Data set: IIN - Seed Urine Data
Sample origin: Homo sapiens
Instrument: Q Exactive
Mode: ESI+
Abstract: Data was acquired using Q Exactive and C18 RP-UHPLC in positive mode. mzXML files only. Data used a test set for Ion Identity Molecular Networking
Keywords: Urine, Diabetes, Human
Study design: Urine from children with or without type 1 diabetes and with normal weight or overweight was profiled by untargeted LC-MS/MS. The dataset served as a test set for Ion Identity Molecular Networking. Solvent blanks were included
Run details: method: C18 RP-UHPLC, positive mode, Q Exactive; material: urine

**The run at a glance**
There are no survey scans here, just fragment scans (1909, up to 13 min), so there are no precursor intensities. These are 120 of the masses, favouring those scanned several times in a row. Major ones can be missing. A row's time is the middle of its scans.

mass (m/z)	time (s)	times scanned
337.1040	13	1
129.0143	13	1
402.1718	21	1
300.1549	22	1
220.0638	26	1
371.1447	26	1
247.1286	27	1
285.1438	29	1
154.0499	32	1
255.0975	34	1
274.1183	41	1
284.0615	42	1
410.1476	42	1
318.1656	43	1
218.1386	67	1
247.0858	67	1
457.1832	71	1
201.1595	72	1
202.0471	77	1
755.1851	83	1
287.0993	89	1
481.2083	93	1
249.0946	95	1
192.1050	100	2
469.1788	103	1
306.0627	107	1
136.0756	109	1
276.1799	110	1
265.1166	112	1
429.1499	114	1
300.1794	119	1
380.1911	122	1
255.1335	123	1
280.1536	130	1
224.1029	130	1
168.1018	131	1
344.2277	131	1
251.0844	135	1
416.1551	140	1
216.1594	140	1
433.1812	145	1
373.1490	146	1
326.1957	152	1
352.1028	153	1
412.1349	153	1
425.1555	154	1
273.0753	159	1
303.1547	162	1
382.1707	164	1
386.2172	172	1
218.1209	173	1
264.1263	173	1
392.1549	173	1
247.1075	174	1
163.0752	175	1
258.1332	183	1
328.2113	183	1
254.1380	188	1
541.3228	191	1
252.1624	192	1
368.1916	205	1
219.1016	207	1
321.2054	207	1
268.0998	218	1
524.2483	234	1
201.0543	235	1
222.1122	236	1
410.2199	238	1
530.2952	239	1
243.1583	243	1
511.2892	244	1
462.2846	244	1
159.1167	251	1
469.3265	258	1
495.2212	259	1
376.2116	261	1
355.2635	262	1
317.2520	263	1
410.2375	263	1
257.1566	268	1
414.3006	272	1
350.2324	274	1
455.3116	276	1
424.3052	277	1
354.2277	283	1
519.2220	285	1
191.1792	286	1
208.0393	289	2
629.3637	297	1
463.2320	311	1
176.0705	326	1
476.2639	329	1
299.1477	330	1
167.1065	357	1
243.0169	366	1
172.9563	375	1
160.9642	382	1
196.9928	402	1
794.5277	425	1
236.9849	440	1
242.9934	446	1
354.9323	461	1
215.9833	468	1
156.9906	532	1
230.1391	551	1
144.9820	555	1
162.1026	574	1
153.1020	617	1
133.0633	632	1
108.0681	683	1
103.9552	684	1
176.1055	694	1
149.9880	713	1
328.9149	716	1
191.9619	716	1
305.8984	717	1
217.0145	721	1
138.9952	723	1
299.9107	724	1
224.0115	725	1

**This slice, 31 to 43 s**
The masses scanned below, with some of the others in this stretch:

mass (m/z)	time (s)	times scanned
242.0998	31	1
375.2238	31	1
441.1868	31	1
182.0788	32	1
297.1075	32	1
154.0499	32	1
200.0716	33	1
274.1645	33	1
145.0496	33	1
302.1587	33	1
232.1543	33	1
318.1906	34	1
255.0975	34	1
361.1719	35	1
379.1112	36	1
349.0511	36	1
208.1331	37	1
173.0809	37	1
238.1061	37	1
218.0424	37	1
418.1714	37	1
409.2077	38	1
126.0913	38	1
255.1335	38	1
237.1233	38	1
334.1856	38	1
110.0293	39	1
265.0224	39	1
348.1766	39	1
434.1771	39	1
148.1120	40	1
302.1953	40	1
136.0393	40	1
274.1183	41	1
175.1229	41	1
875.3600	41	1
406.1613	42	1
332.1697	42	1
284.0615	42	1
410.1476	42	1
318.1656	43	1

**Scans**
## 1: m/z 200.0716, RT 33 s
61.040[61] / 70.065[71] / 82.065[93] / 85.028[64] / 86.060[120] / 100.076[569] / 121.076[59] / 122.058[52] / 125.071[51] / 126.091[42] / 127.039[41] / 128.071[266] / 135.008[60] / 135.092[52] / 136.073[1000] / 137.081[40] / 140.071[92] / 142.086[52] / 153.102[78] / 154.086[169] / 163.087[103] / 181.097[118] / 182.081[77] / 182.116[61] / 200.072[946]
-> Likely formula C7H15NO2S ([M+Na]+, ion C7H15NNaO2S+). Another ion of the same compound would help confirm this. Confidence 0.91.
Peak assignments: 200.072 precursor; 142.086 C7H12NO2+; 136.073 C6H11NNaO+; 128.071 C6H10NO2+; 126.091 C7H12NO+; 122.058 C5H9NNaO+; 100.076 C5H10NO+; 86.060 C4H8NO+; 85.028 C4H5O2+; 82.065 C5H8N+; 70.065 C4H8N+

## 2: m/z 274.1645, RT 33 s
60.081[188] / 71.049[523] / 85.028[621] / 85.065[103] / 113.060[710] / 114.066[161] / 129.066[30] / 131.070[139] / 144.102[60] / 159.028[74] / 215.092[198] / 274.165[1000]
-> acylcarnitine; CAR 6:1;O; C13H23NO5; [M+H]+.
Peak assignments: 274.165 precursor; 215.092 C10H15O5+; 159.028 C6H7O5+; 144.102 C7H14NO2+; 131.070 C6H11O3+; 113.060 C6H9O2+; 85.065 C5H9O+; 85.028 C4H5O2+; 71.049 C4H7O+; 60.081 C3H10N+

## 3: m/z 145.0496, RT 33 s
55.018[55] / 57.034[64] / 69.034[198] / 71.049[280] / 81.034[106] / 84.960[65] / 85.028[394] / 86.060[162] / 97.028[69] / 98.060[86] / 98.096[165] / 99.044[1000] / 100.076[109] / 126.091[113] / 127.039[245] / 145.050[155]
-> Composition C6H9O4+; not identified further. Confidence 1.00.
Peak assignments: 145.050 precursor; 127.039 C6H7O3+; 99.044 C5H7O2+; 97.028 C5H5O2+; 85.028 C4H5O2+; 81.034 C5H5O+; 71.049 C4H7O+; 69.034 C4H5O+; 57.034 C3H5O+; 55.018 C3H3O+

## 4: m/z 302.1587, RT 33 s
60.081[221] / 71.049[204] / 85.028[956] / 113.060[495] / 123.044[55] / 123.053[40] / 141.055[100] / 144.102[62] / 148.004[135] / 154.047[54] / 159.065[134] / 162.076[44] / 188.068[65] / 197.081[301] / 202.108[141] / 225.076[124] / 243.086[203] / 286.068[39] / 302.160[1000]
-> Fragments are those of a acylcarnitine. Mass fits CAR 7:2;O2, C14H23NO6, as [M+H]+.
Peak assignments: 302.160 precursor; 243.086 C11H15O6+; 225.076 C11H13O5+; 202.108 C9H16NO4+; 197.081 C10H13O4+; 162.076 C6H12NO4+; 159.065 C7H11O4+; 144.102 C7H14NO2+; 141.055 C7H9O3+; 123.044 C7H7O2+; 113.060 C6H9O2+; 85.028 C4H5O2+; 71.049 C4H7O+; 60.081 C3H10N+

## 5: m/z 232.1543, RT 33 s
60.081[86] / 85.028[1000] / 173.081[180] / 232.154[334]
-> [M+H]+ of CAR 4:0, C11H21NO4 (rule-based lipid annotation). Branching and the place of the chain on the backbone are not determined.
Peak assignments: 232.154 precursor; 173.081 C8H13O4+; 85.028 C4H5O2+; 60.081 C3H10N+

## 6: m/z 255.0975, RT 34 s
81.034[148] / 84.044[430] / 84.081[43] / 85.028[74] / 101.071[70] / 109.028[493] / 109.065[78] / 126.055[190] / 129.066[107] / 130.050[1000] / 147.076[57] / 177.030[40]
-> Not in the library, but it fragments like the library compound (CC=CC=CC(=O)NC(CCC(N)=O)C(=O)O) offset by +13.9793 = +O -H2. Likely C11H14N2O5, observed as [M+H]+. Most simply CH2 oxidized to a carbonyl, position undetermined. Treat the relationship as a lead only.
Peak assignments: 147.076 C5H11N2O3+; 130.050 C5H8NO3+; 129.066 C5H9N2O2+; 126.055 C6H8NO2+; 109.065 C7H9O+; 109.028 C6H5O2+; 101.071 C4H9N2O+; 85.028 C4H5O2+; 84.044 C4H6NO+; 81.034 C5H5O+

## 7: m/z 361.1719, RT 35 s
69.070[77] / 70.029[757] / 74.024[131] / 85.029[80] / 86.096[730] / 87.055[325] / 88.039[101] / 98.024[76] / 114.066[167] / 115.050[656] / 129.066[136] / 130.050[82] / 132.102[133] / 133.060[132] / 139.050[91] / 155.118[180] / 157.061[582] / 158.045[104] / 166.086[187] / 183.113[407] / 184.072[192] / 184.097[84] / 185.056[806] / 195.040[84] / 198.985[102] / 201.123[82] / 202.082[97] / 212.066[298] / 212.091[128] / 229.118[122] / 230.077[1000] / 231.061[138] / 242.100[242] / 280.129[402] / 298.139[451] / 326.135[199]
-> Likely formula C14H24N4O7 ([M+H]+, ion C14H25N4O7+). Confidence 0.97.
Peak assignments: 326.135 C14H20N3O6+; 298.139 C13H20N3O5+; 280.129 C13H18N3O4+; 242.100 C9H14N4O4+•; 231.061 C8H11N2O6+; 230.077 C8H12N3O5+; 229.118 C10H17N2O4+; 212.091 C10H14NO4+; 212.066 C8H10N3O4+; 202.082 C7H12N3O4+; 201.123 C9H17N2O3+; 195.040 C8H7N2O4+; 185.056 C7H9N2O4+; 184.097 C9H14NO3+; 184.072 C7H10N3O3+; 183.113 C9H15N2O2+; 166.086 C9H12NO2+; 158.045 C6H8NO4+; 157.061 C6H9N2O3+; 155.118 C8H15N2O+; 139.050 C6H7N2O2+; 133.060 C4H9N2O3+; 132.102 C6H14NO2+; 130.050 C5H8NO3+; 129.066 C5H9N2O2+; 115.050 C4H7N2O2+; 114.066 C4H8N3O+; 98.024 C4H4NO2+; 88.039 C3H6NO2+; 87.055 C3H7N2O+; 86.096 C5H12N+; 85.029 C4H5O2+; 74.024 C2H4NO2+; 70.029 C3H4NO+; 69.070 C5H9+

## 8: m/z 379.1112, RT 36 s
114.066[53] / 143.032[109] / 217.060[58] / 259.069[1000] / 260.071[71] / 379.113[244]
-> Likely formula C15H20N2O8 ([M+Na]+, ion C15H20N2NaO8+). Confidence 1.00.
Peak assignments: 379.113 precursor; 259.069 C11H12N2NaO4+; 143.032 C4H8NaO4+

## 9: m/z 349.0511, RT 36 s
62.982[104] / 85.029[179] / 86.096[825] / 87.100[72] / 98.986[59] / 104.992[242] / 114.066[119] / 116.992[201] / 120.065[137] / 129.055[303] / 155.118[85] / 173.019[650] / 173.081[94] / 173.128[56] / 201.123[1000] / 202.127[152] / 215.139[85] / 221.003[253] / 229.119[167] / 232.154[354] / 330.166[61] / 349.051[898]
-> Losses from the precursor: C6H8O6 to 173.019. Fragments with one fitting formula: 129.055 C6H9O3+, 120.065 C4H10NO3+, 114.066 C4H8N3O+, 86.096 C5H12N+, 85.029 C4H5O2+. Often a marker: 86.096 (leucine or isoleucine immonium); isomers are possible.

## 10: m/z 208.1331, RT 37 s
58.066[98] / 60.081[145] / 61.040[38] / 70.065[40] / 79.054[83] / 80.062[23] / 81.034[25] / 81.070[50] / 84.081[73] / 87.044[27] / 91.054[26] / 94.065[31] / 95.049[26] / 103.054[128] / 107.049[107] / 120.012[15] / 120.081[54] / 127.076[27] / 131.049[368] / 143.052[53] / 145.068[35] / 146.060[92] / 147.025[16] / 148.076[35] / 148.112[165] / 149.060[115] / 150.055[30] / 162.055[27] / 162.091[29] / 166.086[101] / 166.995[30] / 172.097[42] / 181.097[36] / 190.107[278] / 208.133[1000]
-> Composition C12H18NO2+; not identified further. Confidence 0.99.
Peak assignments: 208.133 precursor; 166.086 C9H12NO2+; 162.091 C10H12NO+; 150.055 C8H8NO2+; 149.060 C9H9O2+; 148.112 C10H14N+; 148.076 C9H10NO+; 146.060 C9H8NO+; 131.049 C9H7O+; 127.076 C7H11O2+; 120.081 C8H10N+; 107.049 C7H7O+; 103.054 C8H7+; 95.049 C6H7O+; 94.065 C6H8N+; 91.054 C7H7+; 87.044 C4H7O2+; 84.081 C5H10N+; 81.070 C6H9+; 81.034 C5H5O+; 79.054 C6H7+; 70.065 C4H8N+; 60.081 C3H10N+; 58.066 C3H8N+

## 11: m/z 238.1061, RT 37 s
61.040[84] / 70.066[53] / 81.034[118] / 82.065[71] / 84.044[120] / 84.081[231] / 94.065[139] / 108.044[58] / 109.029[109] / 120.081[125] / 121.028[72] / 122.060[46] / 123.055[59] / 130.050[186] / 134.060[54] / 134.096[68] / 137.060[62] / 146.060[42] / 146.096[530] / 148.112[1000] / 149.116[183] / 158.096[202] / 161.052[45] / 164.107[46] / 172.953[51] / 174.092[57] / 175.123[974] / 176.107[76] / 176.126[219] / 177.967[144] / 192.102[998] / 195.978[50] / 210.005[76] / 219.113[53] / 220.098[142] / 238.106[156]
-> Likely formula C12H15NO4 ([M+H]+, ion C12H16NO4+). Confidence 0.92. Class: Carboxylic acids and derivatives.
Peak assignments: 238.106 precursor; 192.102 C11H14NO2+; 176.107 C11H14NO+; 174.092 C11H12NO+; 164.107 C10H14NO+; 158.096 C11H12N+; 148.112 C10H14N+; 146.096 C10H12N+; 146.060 C9H8NO+; 137.060 C8H9O2+; 134.096 C9H12N+; 134.060 C8H8NO+; 130.050 C5H8NO3+; 122.060 C7H8NO+; 121.028 C7H5O2+; 120.081 C8H10N+; 109.029 C6H5O2+; 108.044 C6H6NO+; 94.065 C6H8N+; 84.081 C5H10N+; 84.044 C4H6NO+; 82.065 C5H8N+; 81.034 C5H5O+; 70.066 C4H8N+

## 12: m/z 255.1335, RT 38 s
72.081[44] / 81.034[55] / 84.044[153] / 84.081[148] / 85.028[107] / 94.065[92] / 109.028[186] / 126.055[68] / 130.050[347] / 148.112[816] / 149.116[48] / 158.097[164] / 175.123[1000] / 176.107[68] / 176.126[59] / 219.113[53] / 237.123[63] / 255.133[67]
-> Appears at about the same time as scan 11, and the two masses fit one molecule, C12H15NO4, as [M+H]+ there and [M+NH4]+ here. So this ion is probably C12H19N2O4+.
Structure candidates for C12H18N2O4 [M+H]+, most likely first: 0.21 pyrraline, NC(CCCCn1c(C=O)ccc1CO)C(=O)O; 0.03 CCC=CC=CC(=O)NC(CCC(N)=O)C(=O)O (in silico); 0.76 other
Peak assignments: 255.133 precursor; 237.123 C12H17N2O3+; 219.113 C12H15N2O2+; 176.107 C11H14NO+; 175.123 C11H15N2+; 158.097 C11H12N+; 148.112 C10H14N+; 130.050 C5H8NO3+; 126.055 C6H8NO2+; 109.028 C6H5O2+; 94.065 C6H8N+; 85.028 C4H5O2+; 84.081 C5H10N+; 84.044 C4H6NO+; 81.034 C5H5O+; 72.081 C4H10N+

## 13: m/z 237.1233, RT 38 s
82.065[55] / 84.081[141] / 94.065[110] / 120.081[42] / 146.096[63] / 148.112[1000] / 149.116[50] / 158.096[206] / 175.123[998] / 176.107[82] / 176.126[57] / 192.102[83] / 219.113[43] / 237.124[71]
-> Composition C12H17N2O3+; not identified further. Confidence 1.00.
Structure candidates for C12H18N2O4 [M+H-H2O]+, most likely first: 0.25 pyrraline, NC(CCCCn1c(C=O)ccc1CO)C(=O)O; 0.75 other
Peak assignments: 237.124 precursor; 219.113 C12H15N2O2+; 192.102 C11H14NO2+; 176.107 C11H14NO+; 175.123 C11H15N2+; 158.096 C11H12N+; 148.112 C10H14N+; 146.096 C10H12N+; 120.081 C8H10N+; 94.065 C6H8N+; 84.081 C5H10N+; 82.065 C5H8N+

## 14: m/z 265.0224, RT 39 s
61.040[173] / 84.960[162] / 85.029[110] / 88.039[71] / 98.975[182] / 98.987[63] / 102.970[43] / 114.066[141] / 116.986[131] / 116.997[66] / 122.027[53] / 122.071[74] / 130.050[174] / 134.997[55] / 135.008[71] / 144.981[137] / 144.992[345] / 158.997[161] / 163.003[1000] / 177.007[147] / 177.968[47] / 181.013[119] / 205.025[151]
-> Losses from the precursor: C6H12O6 to 84.960. Fragments with one fitting formula: 130.050 C5H8NO3+, 114.066 C4H8N3O+, 88.039 C3H6NO2+, 85.029 C4H5O2+.

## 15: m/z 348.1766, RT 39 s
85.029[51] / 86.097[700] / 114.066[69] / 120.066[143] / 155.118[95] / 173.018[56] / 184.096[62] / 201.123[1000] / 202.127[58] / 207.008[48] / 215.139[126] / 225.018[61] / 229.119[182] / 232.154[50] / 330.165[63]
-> Likely formula C14H25N3O7 ([M+H]+, ion C14H26N3O7+). Confidence 0.97.
Peak assignments: 330.165 C14H24N3O6+; 232.154 C11H22NO4+; 229.119 C10H17N2O4+; 215.139 C10H19N2O3+; 201.123 C9H17N2O3+; 184.096 C9H14NO3+; 173.018 C5H5N2O5+; 155.118 C8H15N2O+; 120.066 C4H10NO3+; 114.066 C4H8N3O+; 86.097 C5H12N+; 85.029 C4H5O2+

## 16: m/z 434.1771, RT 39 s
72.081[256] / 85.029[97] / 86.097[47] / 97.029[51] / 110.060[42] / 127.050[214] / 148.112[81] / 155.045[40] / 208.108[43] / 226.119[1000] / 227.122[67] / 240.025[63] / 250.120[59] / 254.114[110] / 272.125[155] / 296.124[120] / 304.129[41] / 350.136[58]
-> Formula candidates: C17H28N3O10+ 0.49; C18H32N3O5S2+ 0.16. Losses from the precursor: C6H10O5 to 272.125, C6H12O6 to 254.114. Fragments with one fitting formula: 148.112 C10H14N+, 127.050 C5H7N2O2+, 97.029 C5H5O2+, 85.029 C4H5O2+, 72.081 C4H10N+.

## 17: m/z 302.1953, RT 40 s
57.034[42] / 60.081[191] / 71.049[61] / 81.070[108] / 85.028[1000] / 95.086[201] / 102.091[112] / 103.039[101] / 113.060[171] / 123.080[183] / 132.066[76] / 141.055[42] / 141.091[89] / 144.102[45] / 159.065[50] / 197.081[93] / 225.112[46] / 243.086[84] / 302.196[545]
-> Fragments are those of a acylcarnitine. Mass fits CAR 8:1;O, C15H27NO5, as [M+H]+.
Peak assignments: 302.196 precursor; 225.112 C12H17O4+; 159.065 C7H11O4+; 144.102 C7H14NO2+; 141.091 C8H13O2+; 141.055 C7H9O3+; 132.066 C5H10NO3+; 123.080 C8H11O+; 113.060 C6H9O2+; 103.039 C4H7O3+; 102.091 C5H12NO+; 95.086 C7H11+; 85.028 C4H5O2+; 81.070 C6H9+; 71.049 C4H7O+; 60.081 C3H10N+; 57.034 C3H5O+

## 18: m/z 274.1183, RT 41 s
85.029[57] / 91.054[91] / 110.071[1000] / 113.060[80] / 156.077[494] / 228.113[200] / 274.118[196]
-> [M+H]+ of C14H15N3O3; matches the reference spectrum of O=C(Cc1ccccc1)NC(Cc1cnc[nH]1)C(=O)O.
Peak assignments: 274.118 precursor; 228.113 C13H14N3O+; 156.077 C6H10N3O2+; 110.071 C5H8N3+ histidine immonium; 91.054 C7H7+ benzyl/tropylium

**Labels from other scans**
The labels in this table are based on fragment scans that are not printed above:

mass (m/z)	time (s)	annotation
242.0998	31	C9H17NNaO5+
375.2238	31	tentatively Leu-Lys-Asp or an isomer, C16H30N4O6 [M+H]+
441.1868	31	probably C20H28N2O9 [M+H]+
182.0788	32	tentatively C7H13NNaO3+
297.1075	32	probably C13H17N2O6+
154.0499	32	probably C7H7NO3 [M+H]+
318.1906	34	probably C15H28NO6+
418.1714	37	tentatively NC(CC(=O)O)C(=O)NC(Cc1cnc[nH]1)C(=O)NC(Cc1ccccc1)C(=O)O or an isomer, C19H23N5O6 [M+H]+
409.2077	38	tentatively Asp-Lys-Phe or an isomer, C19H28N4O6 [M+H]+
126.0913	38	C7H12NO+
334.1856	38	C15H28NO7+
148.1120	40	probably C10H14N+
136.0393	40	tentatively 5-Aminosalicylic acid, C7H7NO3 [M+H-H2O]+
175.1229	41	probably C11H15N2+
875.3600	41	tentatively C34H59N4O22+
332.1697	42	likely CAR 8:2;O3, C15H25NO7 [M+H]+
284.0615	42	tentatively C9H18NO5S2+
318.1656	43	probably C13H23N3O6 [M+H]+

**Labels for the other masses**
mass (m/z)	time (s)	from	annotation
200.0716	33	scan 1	probably C7H15NO2S [M+Na]+
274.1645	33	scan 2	CAR 6:1;O, C13H23NO5 [M+H]+
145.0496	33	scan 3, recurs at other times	C6H9O4+ (perhaps background, or a peak's tail)
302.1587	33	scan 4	CAR 7:2;O2, C14H23NO6 [M+H]+
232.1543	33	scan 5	CAR 4:0, C11H21NO4 [M+H]+
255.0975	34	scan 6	probably C11H14N2O5 [M+H]+
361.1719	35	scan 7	probably C14H24N4O7 [M+H]+
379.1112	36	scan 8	probably C15H20N2O8 [M+Na]+
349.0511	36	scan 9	unknown
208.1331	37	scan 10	C12H18NO2+
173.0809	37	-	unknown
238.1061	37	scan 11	probably C12H15NO4 [M+H]+
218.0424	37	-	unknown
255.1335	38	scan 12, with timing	probably [M+NH4]+ of the molecule that gives 238.1061 (C12H15NO4)
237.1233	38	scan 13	C12H17N2O3+
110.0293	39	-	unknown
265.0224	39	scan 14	unknown
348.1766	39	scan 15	probably C14H25N3O7 [M+H]+
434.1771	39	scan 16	unknown
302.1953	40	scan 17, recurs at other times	CAR 8:1;O, C15H27NO5 [M+H]+ (perhaps background, or a peak's tail)
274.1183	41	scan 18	putatively O=C(Cc1ccccc1)NC(Cc1cnc[nH]1)C(=O)O, C14H15N3O3 [M+H]+
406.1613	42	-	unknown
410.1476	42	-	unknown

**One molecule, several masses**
- At 37 s, 2 masses probably come from one molecule, C12H15NO4: 238.1061 [M+H]+ and 255.1335 [M+NH4]+.